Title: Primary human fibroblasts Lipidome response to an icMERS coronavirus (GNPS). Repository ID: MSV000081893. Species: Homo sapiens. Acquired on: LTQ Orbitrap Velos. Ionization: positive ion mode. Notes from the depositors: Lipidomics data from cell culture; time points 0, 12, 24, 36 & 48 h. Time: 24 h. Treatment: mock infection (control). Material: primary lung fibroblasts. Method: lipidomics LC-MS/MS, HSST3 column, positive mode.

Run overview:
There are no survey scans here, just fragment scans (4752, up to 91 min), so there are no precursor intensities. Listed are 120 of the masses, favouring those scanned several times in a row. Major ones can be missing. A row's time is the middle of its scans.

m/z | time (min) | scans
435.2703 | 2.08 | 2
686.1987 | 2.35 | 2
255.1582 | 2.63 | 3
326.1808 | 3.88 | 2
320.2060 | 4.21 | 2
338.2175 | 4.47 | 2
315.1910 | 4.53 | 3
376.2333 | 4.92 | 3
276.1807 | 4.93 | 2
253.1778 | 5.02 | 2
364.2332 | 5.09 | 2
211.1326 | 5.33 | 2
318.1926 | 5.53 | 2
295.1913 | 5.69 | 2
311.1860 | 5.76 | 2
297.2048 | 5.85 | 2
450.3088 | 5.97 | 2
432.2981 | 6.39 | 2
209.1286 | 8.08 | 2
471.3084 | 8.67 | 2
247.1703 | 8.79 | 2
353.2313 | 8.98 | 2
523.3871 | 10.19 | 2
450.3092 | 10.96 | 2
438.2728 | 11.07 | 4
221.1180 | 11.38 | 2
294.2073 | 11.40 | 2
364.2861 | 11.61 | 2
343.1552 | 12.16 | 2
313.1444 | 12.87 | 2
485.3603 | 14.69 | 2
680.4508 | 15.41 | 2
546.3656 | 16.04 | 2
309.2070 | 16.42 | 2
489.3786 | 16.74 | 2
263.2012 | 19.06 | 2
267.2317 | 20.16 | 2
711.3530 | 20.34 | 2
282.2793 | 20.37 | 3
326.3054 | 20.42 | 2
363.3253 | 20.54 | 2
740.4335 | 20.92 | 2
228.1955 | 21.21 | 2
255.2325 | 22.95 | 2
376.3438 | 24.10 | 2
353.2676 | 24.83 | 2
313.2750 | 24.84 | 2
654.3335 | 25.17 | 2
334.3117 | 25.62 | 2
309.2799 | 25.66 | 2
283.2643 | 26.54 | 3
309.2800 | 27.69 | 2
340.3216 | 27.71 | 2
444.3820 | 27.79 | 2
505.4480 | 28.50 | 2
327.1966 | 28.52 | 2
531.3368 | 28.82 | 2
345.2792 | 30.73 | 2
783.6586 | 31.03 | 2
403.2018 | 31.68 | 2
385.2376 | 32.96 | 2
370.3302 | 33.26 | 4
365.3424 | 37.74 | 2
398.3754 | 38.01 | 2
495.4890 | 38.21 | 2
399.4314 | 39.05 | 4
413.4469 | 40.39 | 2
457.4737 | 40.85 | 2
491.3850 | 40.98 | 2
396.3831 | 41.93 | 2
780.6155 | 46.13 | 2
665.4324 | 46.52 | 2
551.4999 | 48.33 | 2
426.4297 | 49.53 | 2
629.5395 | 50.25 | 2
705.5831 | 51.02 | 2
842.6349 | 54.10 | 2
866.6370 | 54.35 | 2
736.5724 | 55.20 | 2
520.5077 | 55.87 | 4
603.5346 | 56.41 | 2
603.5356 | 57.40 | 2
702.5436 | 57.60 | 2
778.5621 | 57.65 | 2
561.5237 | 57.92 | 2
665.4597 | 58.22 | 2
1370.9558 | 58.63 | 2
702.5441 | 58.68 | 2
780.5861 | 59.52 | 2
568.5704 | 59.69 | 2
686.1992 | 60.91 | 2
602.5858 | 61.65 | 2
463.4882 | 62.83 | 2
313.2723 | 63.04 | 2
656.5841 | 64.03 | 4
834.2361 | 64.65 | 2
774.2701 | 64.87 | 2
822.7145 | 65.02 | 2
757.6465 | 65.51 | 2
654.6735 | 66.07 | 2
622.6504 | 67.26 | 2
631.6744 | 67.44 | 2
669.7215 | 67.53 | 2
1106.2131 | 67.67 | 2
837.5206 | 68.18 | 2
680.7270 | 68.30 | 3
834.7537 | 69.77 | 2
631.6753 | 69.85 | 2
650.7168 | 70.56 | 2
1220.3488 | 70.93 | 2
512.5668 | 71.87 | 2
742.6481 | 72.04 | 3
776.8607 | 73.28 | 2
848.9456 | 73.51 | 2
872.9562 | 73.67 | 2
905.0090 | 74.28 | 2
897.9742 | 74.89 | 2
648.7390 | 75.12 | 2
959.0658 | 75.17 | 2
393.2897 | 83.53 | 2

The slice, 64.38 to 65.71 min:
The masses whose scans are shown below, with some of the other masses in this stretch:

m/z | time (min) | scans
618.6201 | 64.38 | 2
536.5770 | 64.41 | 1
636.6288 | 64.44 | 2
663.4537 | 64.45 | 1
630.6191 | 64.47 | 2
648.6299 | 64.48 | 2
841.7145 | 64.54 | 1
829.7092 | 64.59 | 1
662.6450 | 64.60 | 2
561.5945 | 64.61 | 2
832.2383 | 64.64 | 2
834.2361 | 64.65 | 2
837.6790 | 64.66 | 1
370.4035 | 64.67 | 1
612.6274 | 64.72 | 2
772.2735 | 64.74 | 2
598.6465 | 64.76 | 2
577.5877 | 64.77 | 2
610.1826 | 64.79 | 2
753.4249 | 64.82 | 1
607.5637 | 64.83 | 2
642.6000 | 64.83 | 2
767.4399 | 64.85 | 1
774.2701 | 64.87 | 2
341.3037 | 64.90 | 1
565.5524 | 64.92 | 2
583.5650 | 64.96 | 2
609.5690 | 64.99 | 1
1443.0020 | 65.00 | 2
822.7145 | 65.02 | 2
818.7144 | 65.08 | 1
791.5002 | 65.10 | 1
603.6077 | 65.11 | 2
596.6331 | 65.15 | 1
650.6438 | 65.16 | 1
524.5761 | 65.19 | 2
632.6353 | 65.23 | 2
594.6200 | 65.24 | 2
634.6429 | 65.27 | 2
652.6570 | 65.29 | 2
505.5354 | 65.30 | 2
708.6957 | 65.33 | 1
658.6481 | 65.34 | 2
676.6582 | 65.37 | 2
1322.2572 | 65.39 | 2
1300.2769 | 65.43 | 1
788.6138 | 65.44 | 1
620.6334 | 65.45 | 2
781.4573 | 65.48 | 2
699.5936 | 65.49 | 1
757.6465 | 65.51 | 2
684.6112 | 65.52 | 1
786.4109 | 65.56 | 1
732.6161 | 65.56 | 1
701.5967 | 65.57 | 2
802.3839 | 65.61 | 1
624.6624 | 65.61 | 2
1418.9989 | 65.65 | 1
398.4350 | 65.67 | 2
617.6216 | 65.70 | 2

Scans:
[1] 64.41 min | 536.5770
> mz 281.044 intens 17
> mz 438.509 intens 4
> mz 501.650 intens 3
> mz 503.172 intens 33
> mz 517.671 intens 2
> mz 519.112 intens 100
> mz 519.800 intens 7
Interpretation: Reads as siloxane background ion. This scan alone may not settle the call.

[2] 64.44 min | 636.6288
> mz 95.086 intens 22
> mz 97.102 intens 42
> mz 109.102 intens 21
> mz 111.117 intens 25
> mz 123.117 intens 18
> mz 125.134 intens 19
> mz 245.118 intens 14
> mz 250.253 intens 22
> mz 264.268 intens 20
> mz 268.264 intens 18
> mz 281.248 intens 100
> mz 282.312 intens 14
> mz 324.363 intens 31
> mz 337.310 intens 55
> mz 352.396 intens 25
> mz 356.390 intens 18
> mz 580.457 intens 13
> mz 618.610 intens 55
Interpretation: Probably Cer 41:1;O2, C41H81NO3, as [M+H]+.
Peak assignments:
  95.086 = C7H11+
  97.102 = C7H13+
  109.102 = C8H13+
  111.117 = C8H15+
  123.117 = C9H15+
  125.134 = C9H17+
  250.253 = C17H32N+
  264.268 = C18H34N+
  268.264 = C17H34NO+
  281.248 = C18H33O2+
  324.363 = C22H46N+
  337.310 = C22H41O2+
  352.396 = C24H50N+
  356.390 = C23H50NO+

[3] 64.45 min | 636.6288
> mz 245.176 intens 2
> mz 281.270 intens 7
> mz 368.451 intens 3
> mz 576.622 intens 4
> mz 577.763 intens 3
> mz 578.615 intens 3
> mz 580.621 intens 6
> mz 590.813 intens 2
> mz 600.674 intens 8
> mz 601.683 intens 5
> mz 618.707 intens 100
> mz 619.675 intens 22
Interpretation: Composition C41H82NO3+; not identified further. This scan alone may not settle the call.

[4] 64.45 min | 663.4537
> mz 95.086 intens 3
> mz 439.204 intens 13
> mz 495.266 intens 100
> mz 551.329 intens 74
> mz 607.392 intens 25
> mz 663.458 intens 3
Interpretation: Likely Tris(2,4-di-tert-butylphenyl)phosphate, CC(C)(C)c1ccc(OP(=O)(Oc2ccc(C(C)(C)C)cc2C(C)(C)C)Oc2ccc(C(C)(C)C)cc2C(C)(C)C)c(C(C)(C)C)c1 or a close isomer (C42H63O4P, [M+H]+).
Peak assignments:
  439.204 = C26H32O4P+
  495.266 = C30H40O4P+
  551.329 = C34H48O4P+
  607.392 = C38H56O4P+
  663.458 = precursor
Candidates for C42H63O4P [M+H]+, with the chance of each:
  0.40 Tris(2,4-di-tert-butylphenyl)phosphate, CC(C)(C)c1ccc(OP(=O)(Oc2ccc(C(C)(C)C)cc2C(C)(C)C)Oc2ccc(C(C)(C)C)cc2C(C)(C)C)c(C(C)(C)C)c1
  0.04 tris(3,5-ditert-butylphenyl) phosphate, CC(C)(C)c1cc(OP(=O)(Oc2cc(C(C)(C)C)cc(C(C)(C)C)c2)Oc2cc(C(C)(C)C)cc(C(C)(C)C)c2)cc(C(C)(C)C)c1
  0.56 none of these

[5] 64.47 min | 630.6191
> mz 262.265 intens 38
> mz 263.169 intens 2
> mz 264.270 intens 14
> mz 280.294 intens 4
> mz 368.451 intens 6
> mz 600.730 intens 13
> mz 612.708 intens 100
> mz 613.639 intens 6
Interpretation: Composition C42H80NO2+; not identified further. This scan alone may not settle the call. Some main peaks are unassigned, so the spectrum may be mixed.

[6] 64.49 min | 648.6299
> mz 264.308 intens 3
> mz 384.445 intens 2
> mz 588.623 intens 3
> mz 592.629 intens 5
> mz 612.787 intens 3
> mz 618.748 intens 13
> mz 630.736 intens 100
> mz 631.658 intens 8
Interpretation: Tentative composition C42H82NO3+. This scan alone may not settle the call. Some main peaks are unassigned, so the spectrum may be mixed.

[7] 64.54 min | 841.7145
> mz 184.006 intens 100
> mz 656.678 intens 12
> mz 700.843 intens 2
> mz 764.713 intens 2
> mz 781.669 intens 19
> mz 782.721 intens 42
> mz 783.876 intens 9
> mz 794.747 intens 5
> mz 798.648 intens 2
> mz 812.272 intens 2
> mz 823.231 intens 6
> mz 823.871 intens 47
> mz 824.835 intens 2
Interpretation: Probably SM 44:2;O2, C49H97N2O6P, as [M+H]+. This scan alone may not settle the call.

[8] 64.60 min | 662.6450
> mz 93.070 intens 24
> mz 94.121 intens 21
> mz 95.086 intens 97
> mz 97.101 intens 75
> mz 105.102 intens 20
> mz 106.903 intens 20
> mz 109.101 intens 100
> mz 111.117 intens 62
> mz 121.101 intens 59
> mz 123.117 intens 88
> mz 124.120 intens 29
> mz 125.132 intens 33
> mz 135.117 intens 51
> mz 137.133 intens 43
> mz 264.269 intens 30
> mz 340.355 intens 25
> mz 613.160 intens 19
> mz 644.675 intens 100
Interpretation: Probably Cer 43:2;O2, C43H83NO3, as [M+H]+.
Peak assignments:
  93.070 = C7H9+
  95.086 = C7H11+
  97.101 = C7H13+
  109.101 = C8H13+
  111.117 = C8H15+
  121.101 = C9H13+
  123.117 = C9H15+
  125.132 = C9H17+
  135.117 = C10H15+
  137.133 = C10H17+
  264.269 = C18H34N+
  340.355 = C22H46NO+

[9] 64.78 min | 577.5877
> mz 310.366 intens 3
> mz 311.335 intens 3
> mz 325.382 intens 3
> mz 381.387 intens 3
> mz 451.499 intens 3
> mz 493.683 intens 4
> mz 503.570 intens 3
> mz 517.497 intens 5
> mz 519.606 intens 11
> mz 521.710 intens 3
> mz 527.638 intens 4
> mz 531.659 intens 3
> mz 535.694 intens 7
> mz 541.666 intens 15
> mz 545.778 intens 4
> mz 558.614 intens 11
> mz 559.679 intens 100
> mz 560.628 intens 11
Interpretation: Tentative composition C39H77O2+. This scan alone may not settle the call.

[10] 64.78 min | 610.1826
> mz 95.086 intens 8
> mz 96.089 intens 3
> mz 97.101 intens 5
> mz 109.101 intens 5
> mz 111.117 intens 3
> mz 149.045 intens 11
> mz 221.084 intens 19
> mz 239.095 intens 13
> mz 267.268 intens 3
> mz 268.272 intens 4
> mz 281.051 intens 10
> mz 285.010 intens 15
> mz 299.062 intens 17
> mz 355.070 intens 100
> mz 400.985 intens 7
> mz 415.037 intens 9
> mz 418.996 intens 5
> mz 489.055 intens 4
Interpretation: Small ions: 109.101 C8H13+, 97.101 C7H13+, 95.086 C7H11+.

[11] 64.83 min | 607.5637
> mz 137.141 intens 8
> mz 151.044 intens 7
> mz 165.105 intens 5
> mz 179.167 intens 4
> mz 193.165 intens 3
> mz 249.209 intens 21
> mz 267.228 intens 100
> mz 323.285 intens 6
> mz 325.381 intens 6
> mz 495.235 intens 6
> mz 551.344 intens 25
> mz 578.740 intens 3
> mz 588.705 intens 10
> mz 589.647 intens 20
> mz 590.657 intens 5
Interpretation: Composition C39H75O4+; not identified further. This scan alone may not settle the call.

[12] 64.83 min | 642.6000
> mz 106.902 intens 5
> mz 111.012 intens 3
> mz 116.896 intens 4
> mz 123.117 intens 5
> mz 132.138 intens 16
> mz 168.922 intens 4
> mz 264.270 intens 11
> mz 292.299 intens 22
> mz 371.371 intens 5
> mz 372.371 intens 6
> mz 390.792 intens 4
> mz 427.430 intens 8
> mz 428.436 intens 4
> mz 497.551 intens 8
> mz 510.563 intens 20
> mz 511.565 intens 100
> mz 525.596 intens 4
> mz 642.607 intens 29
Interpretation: Tentative composition C39H80NO5+.

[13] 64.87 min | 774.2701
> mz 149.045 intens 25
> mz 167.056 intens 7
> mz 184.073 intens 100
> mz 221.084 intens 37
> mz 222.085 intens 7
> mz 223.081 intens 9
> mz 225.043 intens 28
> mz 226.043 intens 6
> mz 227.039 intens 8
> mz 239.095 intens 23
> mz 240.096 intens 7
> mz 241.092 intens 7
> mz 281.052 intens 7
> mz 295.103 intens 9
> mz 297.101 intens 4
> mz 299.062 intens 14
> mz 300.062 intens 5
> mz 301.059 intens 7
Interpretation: Reads as siloxane background ion.

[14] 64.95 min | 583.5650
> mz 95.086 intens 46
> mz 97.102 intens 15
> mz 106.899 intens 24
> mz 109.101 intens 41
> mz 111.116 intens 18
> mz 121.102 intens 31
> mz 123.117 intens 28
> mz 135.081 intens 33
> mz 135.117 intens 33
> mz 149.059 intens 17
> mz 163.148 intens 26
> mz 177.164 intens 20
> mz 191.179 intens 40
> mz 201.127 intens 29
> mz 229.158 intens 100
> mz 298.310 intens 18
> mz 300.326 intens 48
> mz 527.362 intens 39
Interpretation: Small ions: 163.148 C12H19+, 135.117 C10H15+, 123.117 C9H15+, 121.102 C9H13+, 111.116 C8H15+, 109.101 C8H13+, 97.102 C7H13+, 95.086 C7H11+.

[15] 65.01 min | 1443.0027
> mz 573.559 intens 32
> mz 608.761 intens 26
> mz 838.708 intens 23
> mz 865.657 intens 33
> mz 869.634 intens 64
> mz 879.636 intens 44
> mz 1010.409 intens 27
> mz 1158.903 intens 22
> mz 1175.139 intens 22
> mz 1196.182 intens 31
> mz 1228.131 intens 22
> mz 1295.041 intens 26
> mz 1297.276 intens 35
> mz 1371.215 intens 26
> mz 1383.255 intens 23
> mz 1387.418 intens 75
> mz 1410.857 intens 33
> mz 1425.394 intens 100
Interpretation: Tentative composition C79H146NO17P2+. This scan alone may not settle the call. Some main peaks are unassigned, so the spectrum may be mixed.

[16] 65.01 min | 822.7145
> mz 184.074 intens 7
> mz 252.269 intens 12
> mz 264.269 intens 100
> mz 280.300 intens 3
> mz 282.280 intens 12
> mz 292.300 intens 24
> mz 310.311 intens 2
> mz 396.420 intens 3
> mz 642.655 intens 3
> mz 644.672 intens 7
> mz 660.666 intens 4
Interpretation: Tentatively the lipid HexCer 44:1;O2 (C50H97NO8, [M+H-H2O]+).
Peak assignments:
  252.269 = C17H34N+
  264.269 = C18H34N+
  282.280 = C18H36NO+
  292.300 = C20H38N+
  644.672 = C44H86NO+

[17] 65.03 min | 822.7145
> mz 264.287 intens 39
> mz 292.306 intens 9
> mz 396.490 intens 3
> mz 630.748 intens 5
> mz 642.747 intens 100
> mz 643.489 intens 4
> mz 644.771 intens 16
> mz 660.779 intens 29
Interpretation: Composition C50H96NO7+; not identified further. This scan alone may not settle the call. Some main peaks are unassigned, so the spectrum may be mixed.

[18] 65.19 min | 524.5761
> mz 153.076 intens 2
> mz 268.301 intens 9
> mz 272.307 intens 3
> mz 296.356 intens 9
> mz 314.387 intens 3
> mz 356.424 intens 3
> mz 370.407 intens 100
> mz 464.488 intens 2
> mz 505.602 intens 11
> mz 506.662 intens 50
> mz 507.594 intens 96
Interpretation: Tentative composition C35H74NO+.

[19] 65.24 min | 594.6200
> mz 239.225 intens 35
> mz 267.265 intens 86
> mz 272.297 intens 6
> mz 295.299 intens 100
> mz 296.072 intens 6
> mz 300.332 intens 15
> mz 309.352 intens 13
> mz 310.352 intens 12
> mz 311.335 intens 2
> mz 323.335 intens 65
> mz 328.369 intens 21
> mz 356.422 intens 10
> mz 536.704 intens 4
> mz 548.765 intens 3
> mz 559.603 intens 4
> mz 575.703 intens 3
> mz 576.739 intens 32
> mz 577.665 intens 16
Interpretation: Tentative composition C39H80NO2+.

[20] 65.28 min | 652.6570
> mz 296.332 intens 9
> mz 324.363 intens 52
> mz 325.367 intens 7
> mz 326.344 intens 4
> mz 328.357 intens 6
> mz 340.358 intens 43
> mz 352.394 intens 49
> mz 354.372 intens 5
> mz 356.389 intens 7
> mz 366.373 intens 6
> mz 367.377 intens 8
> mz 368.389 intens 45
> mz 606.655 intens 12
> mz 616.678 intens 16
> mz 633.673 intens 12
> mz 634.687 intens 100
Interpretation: Losses from the precursor: HCl to 616.678, CH2O2 to 606.655.

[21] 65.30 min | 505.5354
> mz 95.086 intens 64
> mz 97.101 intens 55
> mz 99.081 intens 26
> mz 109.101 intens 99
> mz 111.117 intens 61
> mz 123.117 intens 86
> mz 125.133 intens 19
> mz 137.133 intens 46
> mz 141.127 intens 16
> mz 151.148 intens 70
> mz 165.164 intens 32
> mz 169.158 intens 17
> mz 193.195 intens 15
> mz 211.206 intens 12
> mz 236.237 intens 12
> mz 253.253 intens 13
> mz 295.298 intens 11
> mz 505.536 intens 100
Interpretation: Likely formula C35H68O ([M+H]+, ion C35H69O+).
Peak assignments:
  95.086 = C7H11+
  97.101 = C7H13+
  99.081 = C6H11O+
  109.101 = C8H13+
  111.117 = C8H15+
  123.117 = C9H15+
  125.133 = C9H17+
  137.133 = C10H17+
  141.127 = C9H17O+
  151.148 = C11H19+
  165.164 = C12H21+
  169.158 = C11H21O+
  193.195 = C14H25+
  211.206 = C14H27O+
  253.253 = C17H33O+
  295.298 = C20H39O+
  505.536 = precursor
Candidates for C35H68O [M+H]+, with the chance of each:
  0.07 pentatriacont-26-en-2-one, CCCCCCCCC=CCCCCCCCCCCCCCCCCCCCCCCCC(C)=O
  0.06 pentatriacont-9-en-18-one, CCCCCCCCC=CCCCCCCCC(=O)CCCCCCCCCCCCCCCCC
  0.87 none of these

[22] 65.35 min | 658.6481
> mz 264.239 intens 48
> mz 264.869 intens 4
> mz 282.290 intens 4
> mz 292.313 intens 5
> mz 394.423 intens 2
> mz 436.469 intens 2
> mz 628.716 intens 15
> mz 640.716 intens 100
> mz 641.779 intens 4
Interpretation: Composition C44H84NO2+; not identified further. This scan alone may not settle the call. Some main peaks are unassigned, so the spectrum may be mixed.

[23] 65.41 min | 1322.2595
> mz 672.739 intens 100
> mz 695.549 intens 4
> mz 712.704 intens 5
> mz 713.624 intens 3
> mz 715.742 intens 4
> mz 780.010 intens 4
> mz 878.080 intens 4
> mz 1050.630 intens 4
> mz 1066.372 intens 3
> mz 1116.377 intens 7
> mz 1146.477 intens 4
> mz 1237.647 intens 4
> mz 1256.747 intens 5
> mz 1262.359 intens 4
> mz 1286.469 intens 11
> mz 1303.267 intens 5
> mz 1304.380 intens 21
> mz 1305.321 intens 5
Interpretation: Tentative composition C84H166N2NaO6+. Another ion of the same compound would help confirm this. Some main peaks are unassigned, so the spectrum may be mixed.

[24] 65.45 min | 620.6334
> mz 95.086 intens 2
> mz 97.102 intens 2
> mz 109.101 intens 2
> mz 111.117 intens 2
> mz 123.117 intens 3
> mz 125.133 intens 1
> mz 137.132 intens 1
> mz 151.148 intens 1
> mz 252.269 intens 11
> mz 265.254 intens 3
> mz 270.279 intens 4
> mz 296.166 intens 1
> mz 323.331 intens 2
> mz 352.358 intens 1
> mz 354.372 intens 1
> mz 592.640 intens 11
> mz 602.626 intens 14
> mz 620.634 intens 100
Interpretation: Tentative composition C41H82NO2+.
Peak assignments:
  95.086 = C7H11+
  97.102 = C7H13+
  109.101 = C8H13+
  111.117 = C8H15+
  123.117 = C9H15+
  125.133 = C9H17+
  137.132 = C10H17+
  151.148 = C11H19+
  252.269 = C17H34N+
  265.254 = C18H33O+
  270.279 = C17H36NO+
  323.331 = C22H43O+
  352.358 = C23H46NO+
  354.372 = C23H48NO+
  592.640 = C40H82NO+
  602.626 = C41H80NO+
  620.634 = precursor

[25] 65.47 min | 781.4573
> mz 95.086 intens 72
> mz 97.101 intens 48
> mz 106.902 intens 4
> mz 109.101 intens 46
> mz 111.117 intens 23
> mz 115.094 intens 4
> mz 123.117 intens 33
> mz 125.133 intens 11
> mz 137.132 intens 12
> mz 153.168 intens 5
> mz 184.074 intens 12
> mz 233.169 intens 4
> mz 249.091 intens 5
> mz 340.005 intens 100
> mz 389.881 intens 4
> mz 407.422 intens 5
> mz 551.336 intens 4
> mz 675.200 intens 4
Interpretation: Small ions: 125.133 C9H17+, 123.117 C9H15+, 111.117 C8H15+, 109.101 C8H13+, 97.101 C7H13+, 95.086 C7H11+.

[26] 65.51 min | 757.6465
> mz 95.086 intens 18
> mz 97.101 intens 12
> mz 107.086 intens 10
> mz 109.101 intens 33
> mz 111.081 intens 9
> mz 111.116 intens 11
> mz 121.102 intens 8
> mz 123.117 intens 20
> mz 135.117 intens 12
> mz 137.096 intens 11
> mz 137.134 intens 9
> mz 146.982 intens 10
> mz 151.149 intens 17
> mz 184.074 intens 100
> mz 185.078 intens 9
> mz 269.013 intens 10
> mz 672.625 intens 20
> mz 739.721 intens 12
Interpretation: Small ions: 151.149 C11H19+, 137.134 C10H17+, 135.117 C10H15+, 123.117 C9H15+, 121.102 C9H13+, 111.116 C8H15+, 109.101 C8H13+, 107.086 C8H11+, 97.101 C7H13+, 95.086 C7H11+.

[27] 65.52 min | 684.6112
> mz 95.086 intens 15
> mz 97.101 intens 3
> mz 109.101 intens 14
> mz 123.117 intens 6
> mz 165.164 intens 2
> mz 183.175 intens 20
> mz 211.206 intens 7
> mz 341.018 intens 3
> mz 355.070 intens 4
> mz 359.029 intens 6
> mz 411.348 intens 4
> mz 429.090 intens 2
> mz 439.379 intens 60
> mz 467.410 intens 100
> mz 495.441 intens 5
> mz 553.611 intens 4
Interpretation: Lipid: TG 38:0 (C41H78O6, [M+NH4]+).
Peak assignments:
  95.086 = C7H11+
  109.101 = C8H13+
  123.117 = C9H15+
  183.175 = C12H23O+
  211.206 = C14H27O+
  411.348 = C25H47O4+
  439.379 = C27H51O4+
  467.410 = C29H55O4+
  495.441 = C31H59O4+

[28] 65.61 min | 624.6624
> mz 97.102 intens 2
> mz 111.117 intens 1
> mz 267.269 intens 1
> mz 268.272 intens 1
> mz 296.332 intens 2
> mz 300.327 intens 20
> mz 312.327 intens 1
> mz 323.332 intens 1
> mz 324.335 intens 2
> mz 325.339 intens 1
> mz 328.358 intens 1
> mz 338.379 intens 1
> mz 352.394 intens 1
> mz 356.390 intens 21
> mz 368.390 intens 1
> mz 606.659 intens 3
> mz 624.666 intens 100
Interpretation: Candidate ion formulas, none certain: C41H86NO2+, score 0.40. Small ions: 97.102 C7H13+.

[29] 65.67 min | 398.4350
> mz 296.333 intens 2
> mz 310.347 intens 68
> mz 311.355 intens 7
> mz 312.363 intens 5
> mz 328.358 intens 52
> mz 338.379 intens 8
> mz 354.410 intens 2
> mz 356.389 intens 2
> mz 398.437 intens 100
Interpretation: Composition C26H56NO+; not identified further. This scan alone may not settle the call.
Peak assignments:
  310.347 = C21H44N+
  312.363 = C21H46N+
  328.358 = C21H46NO+
  338.379 = C23H48N+
  398.437 = precursor

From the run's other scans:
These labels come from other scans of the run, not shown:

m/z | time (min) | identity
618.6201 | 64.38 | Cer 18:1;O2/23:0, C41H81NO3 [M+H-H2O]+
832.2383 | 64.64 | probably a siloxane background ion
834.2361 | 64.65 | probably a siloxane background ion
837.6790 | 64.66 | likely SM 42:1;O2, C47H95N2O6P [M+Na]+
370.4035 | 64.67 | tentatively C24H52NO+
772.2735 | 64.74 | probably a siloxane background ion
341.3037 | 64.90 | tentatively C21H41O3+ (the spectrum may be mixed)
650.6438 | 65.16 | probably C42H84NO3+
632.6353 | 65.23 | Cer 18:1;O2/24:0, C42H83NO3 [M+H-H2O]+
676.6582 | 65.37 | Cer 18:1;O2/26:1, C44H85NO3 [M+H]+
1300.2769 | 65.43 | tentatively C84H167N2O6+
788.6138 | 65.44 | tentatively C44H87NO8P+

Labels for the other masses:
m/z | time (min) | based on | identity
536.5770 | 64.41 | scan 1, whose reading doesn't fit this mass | unlabelled
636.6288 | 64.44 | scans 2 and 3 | likely Cer 41:1;O2, C41H81NO3 [M+H]+
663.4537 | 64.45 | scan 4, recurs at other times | likely Tris(2,4-di-tert-butylphenyl)phosphate or an isomer, C42H63O4P [M+H]+, usually a lab contaminant (perhaps background, or a peak's tail)
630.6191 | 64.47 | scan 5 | probably C42H80NO2+ (the spectrum may be mixed)
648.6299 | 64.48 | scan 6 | tentatively C42H82NO3+ (the spectrum may be mixed)
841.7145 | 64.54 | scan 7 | likely SM 44:2;O2, C49H97N2O6P [M+H]+
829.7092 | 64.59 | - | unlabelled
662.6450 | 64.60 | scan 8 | likely Cer 43:2;O2, C43H83NO3 [M+H]+
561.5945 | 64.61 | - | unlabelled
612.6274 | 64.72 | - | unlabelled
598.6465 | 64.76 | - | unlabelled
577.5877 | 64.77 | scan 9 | tentatively C39H77O2+
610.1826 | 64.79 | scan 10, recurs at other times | unlabelled (perhaps background, or a peak's tail)
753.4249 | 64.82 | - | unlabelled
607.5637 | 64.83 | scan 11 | probably C39H75O4+
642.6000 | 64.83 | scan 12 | tentatively C39H80NO5+
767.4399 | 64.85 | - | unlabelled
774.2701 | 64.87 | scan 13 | probably a siloxane background ion
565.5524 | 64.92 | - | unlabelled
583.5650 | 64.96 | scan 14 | unlabelled
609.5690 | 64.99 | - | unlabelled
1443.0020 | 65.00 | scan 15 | tentatively C79H146NO17P2+ (the spectrum may be mixed)
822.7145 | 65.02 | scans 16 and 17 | tentatively HexCer 44:1;O2, C50H97NO8 [M+H-H2O]+
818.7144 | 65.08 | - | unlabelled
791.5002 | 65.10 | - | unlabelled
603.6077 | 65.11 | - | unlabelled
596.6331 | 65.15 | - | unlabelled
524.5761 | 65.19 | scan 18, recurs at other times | tentatively C35H74NO+ (perhaps background, or a peak's tail)
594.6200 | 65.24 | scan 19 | tentatively C39H80NO2+
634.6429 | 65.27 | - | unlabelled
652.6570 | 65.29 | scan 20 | unlabelled
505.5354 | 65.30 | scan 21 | probably C35H68O [M+H]+
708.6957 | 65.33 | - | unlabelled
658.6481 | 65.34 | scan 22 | probably C44H84NO2+ (the spectrum may be mixed)
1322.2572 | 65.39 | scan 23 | tentatively C84H166N2NaO6+ (the spectrum may be mixed)
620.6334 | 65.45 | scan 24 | tentatively C41H82NO2+
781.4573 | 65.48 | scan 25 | unlabelled
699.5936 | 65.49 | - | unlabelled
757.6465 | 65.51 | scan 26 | unlabelled
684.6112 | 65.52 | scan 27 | TG 38:0, C41H78O6 [M+NH4]+
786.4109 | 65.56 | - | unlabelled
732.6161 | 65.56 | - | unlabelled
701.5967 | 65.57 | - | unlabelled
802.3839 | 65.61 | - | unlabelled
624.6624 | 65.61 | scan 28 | unlabelled
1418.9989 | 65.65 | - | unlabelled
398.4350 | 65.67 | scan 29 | probably C26H56NO+
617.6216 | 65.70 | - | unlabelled